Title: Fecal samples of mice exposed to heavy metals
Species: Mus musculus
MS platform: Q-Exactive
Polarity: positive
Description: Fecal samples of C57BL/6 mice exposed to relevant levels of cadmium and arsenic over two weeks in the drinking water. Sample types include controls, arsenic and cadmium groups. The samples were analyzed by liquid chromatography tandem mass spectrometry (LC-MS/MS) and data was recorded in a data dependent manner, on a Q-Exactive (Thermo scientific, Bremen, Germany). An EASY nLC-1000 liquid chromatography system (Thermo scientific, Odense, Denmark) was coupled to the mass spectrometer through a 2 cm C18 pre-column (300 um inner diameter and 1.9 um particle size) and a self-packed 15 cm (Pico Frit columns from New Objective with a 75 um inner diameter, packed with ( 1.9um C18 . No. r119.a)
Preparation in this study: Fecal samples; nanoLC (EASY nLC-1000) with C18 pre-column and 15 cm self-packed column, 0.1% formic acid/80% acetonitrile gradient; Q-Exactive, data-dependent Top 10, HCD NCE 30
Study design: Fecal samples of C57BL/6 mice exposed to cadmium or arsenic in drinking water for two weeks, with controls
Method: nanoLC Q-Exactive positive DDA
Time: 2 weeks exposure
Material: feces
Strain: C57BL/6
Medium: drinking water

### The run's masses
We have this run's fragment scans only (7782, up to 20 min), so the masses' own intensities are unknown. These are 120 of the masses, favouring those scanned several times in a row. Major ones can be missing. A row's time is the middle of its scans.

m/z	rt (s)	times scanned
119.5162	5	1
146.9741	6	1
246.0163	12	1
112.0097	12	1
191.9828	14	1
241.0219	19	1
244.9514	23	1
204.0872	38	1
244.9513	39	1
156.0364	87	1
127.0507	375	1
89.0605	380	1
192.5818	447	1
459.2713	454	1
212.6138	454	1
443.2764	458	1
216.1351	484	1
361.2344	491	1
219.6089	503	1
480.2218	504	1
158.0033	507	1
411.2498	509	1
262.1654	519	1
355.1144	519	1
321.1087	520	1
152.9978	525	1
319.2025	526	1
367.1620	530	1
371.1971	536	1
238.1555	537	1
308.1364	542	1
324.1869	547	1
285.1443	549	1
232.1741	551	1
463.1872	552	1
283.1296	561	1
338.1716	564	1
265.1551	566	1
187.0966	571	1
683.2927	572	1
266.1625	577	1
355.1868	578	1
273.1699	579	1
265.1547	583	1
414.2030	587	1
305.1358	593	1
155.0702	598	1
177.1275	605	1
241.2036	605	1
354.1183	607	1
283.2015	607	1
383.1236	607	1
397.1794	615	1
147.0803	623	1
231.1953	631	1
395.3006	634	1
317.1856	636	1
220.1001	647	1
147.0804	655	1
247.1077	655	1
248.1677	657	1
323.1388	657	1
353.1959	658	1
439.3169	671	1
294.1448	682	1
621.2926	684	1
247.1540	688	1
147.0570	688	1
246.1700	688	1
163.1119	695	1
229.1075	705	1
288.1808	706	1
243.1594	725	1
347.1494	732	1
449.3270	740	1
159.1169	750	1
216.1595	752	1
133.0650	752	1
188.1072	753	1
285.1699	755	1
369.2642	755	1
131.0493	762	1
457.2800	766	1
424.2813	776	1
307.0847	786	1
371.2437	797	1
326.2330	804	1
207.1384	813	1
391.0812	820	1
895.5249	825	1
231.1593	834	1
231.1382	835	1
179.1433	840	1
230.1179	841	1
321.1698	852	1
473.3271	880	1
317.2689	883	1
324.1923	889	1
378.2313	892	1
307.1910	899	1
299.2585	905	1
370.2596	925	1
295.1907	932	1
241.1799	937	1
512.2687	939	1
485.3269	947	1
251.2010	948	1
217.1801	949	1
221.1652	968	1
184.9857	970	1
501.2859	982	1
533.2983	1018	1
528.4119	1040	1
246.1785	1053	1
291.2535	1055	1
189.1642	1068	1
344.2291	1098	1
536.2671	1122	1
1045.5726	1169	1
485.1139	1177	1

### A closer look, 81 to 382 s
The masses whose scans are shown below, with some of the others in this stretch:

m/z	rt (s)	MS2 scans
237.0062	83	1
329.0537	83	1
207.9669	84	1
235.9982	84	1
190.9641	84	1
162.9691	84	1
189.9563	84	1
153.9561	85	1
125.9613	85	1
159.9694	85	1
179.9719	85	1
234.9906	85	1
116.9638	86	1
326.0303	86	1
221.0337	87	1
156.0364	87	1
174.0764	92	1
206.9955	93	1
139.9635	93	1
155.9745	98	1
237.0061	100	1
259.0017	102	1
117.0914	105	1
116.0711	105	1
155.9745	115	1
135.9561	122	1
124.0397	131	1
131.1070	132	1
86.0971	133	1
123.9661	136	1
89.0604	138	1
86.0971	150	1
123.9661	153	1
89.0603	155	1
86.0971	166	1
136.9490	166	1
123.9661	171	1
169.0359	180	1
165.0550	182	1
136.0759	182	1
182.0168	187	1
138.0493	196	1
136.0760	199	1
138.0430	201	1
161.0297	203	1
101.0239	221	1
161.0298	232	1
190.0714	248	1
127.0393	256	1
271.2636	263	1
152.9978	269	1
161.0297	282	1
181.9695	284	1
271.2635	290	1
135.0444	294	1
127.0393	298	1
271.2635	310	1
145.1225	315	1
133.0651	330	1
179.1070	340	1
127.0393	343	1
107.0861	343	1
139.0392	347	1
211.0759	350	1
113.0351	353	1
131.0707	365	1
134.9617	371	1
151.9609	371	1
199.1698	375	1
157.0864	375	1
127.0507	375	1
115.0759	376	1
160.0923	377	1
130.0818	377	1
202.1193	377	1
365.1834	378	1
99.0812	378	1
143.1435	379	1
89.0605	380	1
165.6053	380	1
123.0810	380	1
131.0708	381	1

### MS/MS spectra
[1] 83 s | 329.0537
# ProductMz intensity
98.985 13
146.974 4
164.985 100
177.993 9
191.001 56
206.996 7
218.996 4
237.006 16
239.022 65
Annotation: Probably not a sample metabolite as such: iron adduct ion, FeC9H21O9+. (p = 0.59)

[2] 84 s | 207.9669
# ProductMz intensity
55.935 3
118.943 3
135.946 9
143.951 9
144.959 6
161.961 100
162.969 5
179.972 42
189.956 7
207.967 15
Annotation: Reads as inorganic or metal-containing ion. (p = 0.80)

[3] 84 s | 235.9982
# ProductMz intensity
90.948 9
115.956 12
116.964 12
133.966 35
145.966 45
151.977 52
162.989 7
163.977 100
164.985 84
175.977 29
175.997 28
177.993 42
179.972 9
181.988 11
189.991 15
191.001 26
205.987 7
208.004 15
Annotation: Reads as inorganic or metal-containing ion. (p = 0.80)

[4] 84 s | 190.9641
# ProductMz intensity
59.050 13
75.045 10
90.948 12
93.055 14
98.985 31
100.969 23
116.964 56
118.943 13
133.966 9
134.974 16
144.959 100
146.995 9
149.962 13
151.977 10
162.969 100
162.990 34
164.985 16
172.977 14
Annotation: Reads as inorganic or metal-containing ion. (p = 0.80)

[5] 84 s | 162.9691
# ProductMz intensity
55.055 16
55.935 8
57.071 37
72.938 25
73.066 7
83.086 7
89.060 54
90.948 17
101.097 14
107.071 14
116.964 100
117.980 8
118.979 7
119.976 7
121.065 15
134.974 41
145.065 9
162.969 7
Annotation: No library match. Formula: undetermined. Mass differences fit CO to 134.974, CH2O2 to 116.964.

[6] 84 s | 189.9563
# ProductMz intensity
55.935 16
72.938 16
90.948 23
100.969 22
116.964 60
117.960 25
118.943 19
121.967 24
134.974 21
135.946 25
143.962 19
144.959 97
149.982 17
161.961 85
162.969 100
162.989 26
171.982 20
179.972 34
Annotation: Reads as inorganic or metal-containing ion. (p = 0.80)

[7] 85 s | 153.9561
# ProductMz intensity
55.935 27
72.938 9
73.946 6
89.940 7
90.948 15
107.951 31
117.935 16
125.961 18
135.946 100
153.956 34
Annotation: Reads as inorganic or metal-containing ion. (p = 0.80)

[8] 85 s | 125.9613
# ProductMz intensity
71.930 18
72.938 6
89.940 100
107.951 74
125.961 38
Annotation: Reads as inorganic or metal-containing ion. (p = 0.80)

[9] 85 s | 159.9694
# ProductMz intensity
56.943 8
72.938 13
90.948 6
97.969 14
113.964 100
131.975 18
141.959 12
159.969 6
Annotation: Reads as inorganic or metal-containing ion. (p = 0.80)

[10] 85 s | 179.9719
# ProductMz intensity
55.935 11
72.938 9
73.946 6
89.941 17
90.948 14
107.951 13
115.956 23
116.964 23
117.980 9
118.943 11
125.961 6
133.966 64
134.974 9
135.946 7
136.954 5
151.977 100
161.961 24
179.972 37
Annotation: Reads as inorganic or metal-containing ion. (p = 0.80)

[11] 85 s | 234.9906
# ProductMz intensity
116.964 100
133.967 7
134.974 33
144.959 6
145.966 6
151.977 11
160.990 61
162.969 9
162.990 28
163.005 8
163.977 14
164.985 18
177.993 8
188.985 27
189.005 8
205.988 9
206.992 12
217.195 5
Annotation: Probably not a sample metabolite as such: iron adduct ion, FeC6H11O6+. (p = 0.88)

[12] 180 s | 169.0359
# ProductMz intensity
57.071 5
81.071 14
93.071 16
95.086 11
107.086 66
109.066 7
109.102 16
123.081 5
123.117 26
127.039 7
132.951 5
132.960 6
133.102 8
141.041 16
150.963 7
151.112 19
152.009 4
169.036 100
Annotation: Ion formula probably C5H5N4O3+. The call may need more than this one scan. Much of the strong signal is not assigned to this ion.

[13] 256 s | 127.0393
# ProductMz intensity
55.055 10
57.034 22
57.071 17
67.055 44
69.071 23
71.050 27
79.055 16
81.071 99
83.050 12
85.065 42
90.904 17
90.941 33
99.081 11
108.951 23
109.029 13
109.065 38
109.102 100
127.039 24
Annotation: Ion formula probably C6H7O3+. Much of the strong signal is not assigned to this ion.

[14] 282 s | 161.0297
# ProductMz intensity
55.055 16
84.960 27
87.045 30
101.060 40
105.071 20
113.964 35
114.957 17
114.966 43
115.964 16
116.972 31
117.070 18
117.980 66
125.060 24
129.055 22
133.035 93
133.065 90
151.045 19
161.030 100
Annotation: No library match. Formula: undetermined. Mass differences fit CO to 133.035.

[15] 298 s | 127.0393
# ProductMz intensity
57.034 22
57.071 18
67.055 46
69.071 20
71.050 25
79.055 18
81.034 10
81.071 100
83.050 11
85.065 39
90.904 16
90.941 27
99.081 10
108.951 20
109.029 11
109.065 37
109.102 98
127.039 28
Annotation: Ion formula probably C6H7O3+. Much of the strong signal is not assigned to this ion.

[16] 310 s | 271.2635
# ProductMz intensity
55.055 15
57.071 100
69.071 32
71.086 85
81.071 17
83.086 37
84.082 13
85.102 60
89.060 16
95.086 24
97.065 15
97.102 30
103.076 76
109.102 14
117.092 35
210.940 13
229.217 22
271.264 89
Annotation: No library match. Formula: undetermined. Mass differences fit C3H6 to 229.217. Small ions: 117.092 C6H13O2+, 103.076 C5H11O2+, 97.102 C7H13+, 89.060 C4H9O2+, 85.102 C6H13+, 83.086 C6H11+, 71.086 C5H11+, 69.071 C5H9+, 57.071 C4H9+, 55.055 C4H7+. Often a marker: 89.060 (polyethylene glycol unit); isomers are possible.

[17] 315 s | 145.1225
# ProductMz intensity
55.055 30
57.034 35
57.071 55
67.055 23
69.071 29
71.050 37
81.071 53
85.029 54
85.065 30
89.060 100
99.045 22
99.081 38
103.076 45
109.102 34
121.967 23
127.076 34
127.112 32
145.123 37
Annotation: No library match. Formula: undetermined. Mass differences fit 2 H2O to 109.102, C3H6 to 103.076, C2H6O to 99.081, C4H8 to 89.060. Small ions: 103.076 C5H11O2+, 99.081 C6H11O+, 89.060 C4H9O2+, 85.065 C5H9O+, 71.050 C4H7O+, 69.071 C5H9+, 57.071 C4H9+, 57.034 C3H5O+, 55.055 C4H7+. Often a marker: 89.060 (polyethylene glycol unit); isomers are possible.

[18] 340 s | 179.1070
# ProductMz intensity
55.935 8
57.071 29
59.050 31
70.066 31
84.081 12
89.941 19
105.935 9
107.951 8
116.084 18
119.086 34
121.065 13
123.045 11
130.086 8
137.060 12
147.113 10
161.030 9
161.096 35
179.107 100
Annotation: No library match. Formula: undetermined. Mass differences fit H2O to 161.096, C3H6 to 137.060, C4H8 to 123.045, C2H4O2 to 119.086. Small ions: 123.045 C7H7O2+, 121.065 C8H9O+, 119.086 C9H11+, 84.081 C5H10N+, 70.066 C4H8N+, 59.050 C3H7O+, 57.071 C4H9+. Often a marker: 84.081 (lysine or pipecolate immonium), 70.066 (proline immonium); isomers are possible.

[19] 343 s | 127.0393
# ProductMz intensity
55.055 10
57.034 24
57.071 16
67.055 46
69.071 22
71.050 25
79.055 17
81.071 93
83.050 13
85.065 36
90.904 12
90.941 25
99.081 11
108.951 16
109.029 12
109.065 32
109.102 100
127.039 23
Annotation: Ion formula probably C6H7O3+. Much of the strong signal is not assigned to this ion.

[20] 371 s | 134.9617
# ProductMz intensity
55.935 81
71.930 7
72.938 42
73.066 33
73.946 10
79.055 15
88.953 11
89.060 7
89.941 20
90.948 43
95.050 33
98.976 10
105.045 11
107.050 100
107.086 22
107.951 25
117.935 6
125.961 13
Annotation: Probably not a sample metabolite as such: iron adduct ion, FeCH5NO3+. (p = 0.97)

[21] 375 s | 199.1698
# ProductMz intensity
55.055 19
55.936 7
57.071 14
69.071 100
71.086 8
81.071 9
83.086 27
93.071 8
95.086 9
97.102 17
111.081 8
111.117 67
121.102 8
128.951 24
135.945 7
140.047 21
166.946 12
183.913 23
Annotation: Composition C12H23O2+; not identified further. (p = 1.00).
Peaks:
- 121.102 C9H13+
- 111.117 C8H15+ (C4H8O2 lost)
- 111.081 C7H11O+ (C5H12O lost)
- 97.102 C7H13+
- 95.086 C7H11+
- 93.071 C7H9+
- 83.086 C6H11+
- 81.071 C6H9+
- 71.086 C5H11+
- 69.071 C5H9+
- 57.071 C4H9+
- 55.055 C4H7+

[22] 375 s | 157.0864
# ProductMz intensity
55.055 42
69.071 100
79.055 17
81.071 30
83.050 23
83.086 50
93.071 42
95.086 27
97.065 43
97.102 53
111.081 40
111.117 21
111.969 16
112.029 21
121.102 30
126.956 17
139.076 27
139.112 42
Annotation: Composition C8H13O3+; not identified further. (p = 0.99).
Peaks:
- 139.076 C8H11O2+ (H2O lost)
- 111.081 C7H11O+ (CH2O2 lost)
- 97.065 C6H9O+ (C2H4O2 lost)
- 95.086 C7H11+ (CH2O3 lost)
- 93.071 C7H9+ (CH2O2 + H2O lost)
- 83.086 C6H11+ (C2H2O3 lost)
- 83.050 C5H7O+ (C3H6O2 lost)
- 81.071 C6H9+ (C2H4O3 lost)
- 79.055 C6H7+ (C2H6O3 lost)
- 69.071 C5H9+ (C3H4O3 lost)
- 55.055 C4H7+

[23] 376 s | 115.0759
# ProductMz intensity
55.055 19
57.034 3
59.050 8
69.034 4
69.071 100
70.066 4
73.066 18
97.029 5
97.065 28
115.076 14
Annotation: Likely formula C6H10O2 ([M+H]+, ion C6H11O2+). (p = 0.99).
Peaks:
- 115.076 C6H11O2+ precursor
- 97.065 C6H9O+ (H2O lost)
- 73.066 C4H9O+ (C2H2O lost)
- 69.071 C5H9+ (CH2O2 lost)
- 59.050 C3H7O+ (C3H4O lost)
- 55.055 C4H7+ (C2H4O2 lost)

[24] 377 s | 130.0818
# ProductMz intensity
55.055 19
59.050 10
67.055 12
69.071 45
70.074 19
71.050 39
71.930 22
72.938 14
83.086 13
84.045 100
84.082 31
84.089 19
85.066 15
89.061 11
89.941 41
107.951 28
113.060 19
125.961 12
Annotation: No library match. Formula: undetermined. Small ions: 83.086 C6H11+, 69.071 C5H9+.

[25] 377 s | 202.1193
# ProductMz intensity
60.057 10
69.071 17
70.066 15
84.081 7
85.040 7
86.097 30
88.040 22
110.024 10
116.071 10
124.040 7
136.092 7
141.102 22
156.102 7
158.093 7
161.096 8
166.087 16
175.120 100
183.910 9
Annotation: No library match. Formula: undetermined. Small ions: 158.093 C6H12N3O2+, 116.071 C5H10NO2+, 88.040 C3H6NO2+, 86.097 C5H12N+, 85.040 C3H5N2O+, 84.081 C5H10N+, 70.066 C4H8N+, 69.071 C5H9+. Often a marker: 86.097 (leucine or isoleucine immonium), 70.066 (proline immonium); isomers are possible.

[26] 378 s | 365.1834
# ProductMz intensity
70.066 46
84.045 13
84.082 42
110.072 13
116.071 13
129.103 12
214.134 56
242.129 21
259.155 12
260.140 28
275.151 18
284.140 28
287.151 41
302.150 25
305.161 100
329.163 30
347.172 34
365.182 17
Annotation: Likely formula C17H24N4O5 ([M+H]+, ion C17H25N4O5+). (p = 0.76).
Peaks:
- 365.182 C17H25N4O5+ precursor
- 347.172 C17H23N4O4+ (H2O lost)
- 329.163 C17H21N4O3+ (2 H2O lost)
- 305.161 C15H21N4O3+ (C2H4O2 lost)
- 302.150 C16H20N3O3+ (CH5NO2 lost)
- 287.151 C15H19N4O2+ (C2H6O3 lost)
- 284.140 C16H18N3O2+
- 275.151 C14H19N4O2+ (C3H6O3 lost)
- 260.140 C14H18N3O2+
- 242.129 C14H16N3O+
- 214.134 C13H16N3+
- 129.103 C6H13N2O+
- 116.071 C5H10NO2+
- 110.072 C5H8N3+
- 84.082 C5H10N+
- 84.045 C4H6NO+
- 70.066 C4H8N+

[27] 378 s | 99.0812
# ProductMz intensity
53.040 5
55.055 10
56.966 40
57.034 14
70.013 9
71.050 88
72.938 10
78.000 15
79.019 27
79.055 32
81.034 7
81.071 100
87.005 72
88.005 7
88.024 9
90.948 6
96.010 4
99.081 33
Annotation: Composition C6H11O+; not identified further. (p = 0.92).
Peaks:
- 99.081 C6H11O+ precursor
- 81.071 C6H9+ (H2O lost)
- 71.050 C4H7O+ (C2H4 lost)
- 57.034 C3H5O+ (C3H6 lost)
- 55.055 C4H7+ (C2H4O lost)
- 53.040 C4H5+ (C2H6O lost)

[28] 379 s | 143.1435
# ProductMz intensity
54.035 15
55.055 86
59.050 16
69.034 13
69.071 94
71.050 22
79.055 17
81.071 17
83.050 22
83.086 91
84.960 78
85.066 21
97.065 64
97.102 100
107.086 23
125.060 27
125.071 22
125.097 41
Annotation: Likely formula C9H18O ([M+H]+, ion C9H19O+). (p = 0.99).
Peaks:
- 97.102 C7H13+ (C2H6O lost)
- 85.066 C5H9O+ (C4H10 lost)
- 83.086 C6H11+ (C3H8O lost)
- 81.071 C6H9+
- 71.050 C4H7O+ (C5H12 lost)
- 69.071 C5H9+ (C4H10O lost)
- 59.050 C3H7O+ (C6H12 lost)
- 55.055 C4H7+ (C5H12O lost)

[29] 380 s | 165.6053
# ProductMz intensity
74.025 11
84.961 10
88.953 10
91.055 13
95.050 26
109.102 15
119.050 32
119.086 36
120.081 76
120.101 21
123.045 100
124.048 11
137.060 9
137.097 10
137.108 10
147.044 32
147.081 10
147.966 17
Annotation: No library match. Formula: undetermined.

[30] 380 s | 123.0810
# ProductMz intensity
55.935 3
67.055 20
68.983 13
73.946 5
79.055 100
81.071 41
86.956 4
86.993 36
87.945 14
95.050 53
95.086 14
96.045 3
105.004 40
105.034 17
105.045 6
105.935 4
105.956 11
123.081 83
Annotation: Likely formula C8H10O ([M+H]+, ion C8H11O+). (p = 0.98).
Peaks:
- 123.081 C8H11O+ precursor
- 95.086 C7H11+ (CO lost)
- 95.050 C6H7O+ (C2H4 lost)
- 81.071 C6H9+ (C2H2O lost)
- 79.055 C6H7+ (C2H4O lost)
- 67.055 C5H7+ (C3H4O lost)
Structure candidates for C8H10O [M+H]+, most likely first:
- 1-Phenylethanol, CC(O)c1ccccc1 (6%)
- 4-Ethylphenol, CCc1ccc(O)cc1 (4%)
- none of these (90%)

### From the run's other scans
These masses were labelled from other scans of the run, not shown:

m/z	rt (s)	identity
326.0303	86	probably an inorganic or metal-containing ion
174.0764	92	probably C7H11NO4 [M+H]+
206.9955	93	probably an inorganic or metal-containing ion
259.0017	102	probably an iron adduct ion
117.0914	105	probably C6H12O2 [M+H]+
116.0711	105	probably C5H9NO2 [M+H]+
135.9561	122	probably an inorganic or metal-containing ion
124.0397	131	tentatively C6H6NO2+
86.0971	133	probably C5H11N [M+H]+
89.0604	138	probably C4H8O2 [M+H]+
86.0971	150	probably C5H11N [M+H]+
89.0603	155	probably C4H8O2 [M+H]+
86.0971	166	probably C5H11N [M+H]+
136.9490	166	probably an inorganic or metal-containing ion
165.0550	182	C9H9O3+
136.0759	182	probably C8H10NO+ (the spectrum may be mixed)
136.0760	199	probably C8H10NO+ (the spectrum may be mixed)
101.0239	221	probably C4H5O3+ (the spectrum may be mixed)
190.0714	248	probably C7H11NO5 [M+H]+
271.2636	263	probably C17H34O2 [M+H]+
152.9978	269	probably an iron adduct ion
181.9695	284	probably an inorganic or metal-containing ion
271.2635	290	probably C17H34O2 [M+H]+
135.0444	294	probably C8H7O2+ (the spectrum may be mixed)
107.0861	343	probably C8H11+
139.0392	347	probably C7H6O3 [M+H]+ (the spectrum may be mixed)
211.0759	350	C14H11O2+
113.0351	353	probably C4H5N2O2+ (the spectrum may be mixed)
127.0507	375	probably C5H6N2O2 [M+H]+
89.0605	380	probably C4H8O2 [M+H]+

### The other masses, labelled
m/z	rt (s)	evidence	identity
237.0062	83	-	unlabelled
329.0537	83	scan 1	probably an iron adduct ion
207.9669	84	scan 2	probably an inorganic or metal-containing ion
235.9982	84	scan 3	probably an inorganic or metal-containing ion
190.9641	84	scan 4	probably an inorganic or metal-containing ion
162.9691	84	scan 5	unlabelled
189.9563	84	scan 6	probably an inorganic or metal-containing ion
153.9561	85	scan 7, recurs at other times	probably an inorganic or metal-containing ion (perhaps background, or a peak's tail)
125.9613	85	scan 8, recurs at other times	probably an inorganic or metal-containing ion (perhaps background, or a peak's tail)
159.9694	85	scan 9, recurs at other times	probably an inorganic or metal-containing ion (perhaps background, or a peak's tail)
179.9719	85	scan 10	probably an inorganic or metal-containing ion
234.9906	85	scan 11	probably an iron adduct ion
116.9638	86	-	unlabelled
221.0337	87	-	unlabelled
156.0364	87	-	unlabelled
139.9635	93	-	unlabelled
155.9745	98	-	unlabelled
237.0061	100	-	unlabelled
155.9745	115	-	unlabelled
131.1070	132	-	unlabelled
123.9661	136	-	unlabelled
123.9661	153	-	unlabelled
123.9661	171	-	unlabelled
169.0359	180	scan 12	tentatively C5H5N4O3+ (the spectrum may be mixed)
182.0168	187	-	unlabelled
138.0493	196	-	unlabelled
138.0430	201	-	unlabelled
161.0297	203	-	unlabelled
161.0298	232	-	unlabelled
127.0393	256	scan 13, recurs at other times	tentatively C6H7O3+ (the spectrum may be mixed) (perhaps background, or a peak's tail)
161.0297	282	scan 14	unlabelled
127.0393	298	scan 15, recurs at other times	tentatively C6H7O3+ (the spectrum may be mixed) (perhaps background, or a peak's tail)
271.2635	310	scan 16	unlabelled
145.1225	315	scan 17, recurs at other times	unlabelled (perhaps background, or a peak's tail)
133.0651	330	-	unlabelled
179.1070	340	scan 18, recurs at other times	unlabelled (perhaps background, or a peak's tail)
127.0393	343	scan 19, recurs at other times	tentatively C6H7O3+ (the spectrum may be mixed) (perhaps background, or a peak's tail)
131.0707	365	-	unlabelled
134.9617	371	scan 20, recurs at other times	probably an iron adduct ion (perhaps background, or a peak's tail)
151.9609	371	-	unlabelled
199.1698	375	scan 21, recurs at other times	C12H23O2+ (perhaps background, or a peak's tail)
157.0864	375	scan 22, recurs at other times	C8H13O3+ (perhaps background, or a peak's tail)
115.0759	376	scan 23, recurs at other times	probably C6H10O2 [M+H]+ (perhaps background, or a peak's tail)
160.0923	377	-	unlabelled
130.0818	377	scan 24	unlabelled
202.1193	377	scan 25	unlabelled
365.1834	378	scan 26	probably C17H24N4O5 [M+H]+
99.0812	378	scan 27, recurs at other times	C6H11O+ (perhaps background, or a peak's tail)
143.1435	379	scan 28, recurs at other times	probably C9H18O [M+H]+ (perhaps background, or a peak's tail)
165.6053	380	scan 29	unlabelled
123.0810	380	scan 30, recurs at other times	probably C8H10O [M+H]+ (perhaps background, or a peak's tail)
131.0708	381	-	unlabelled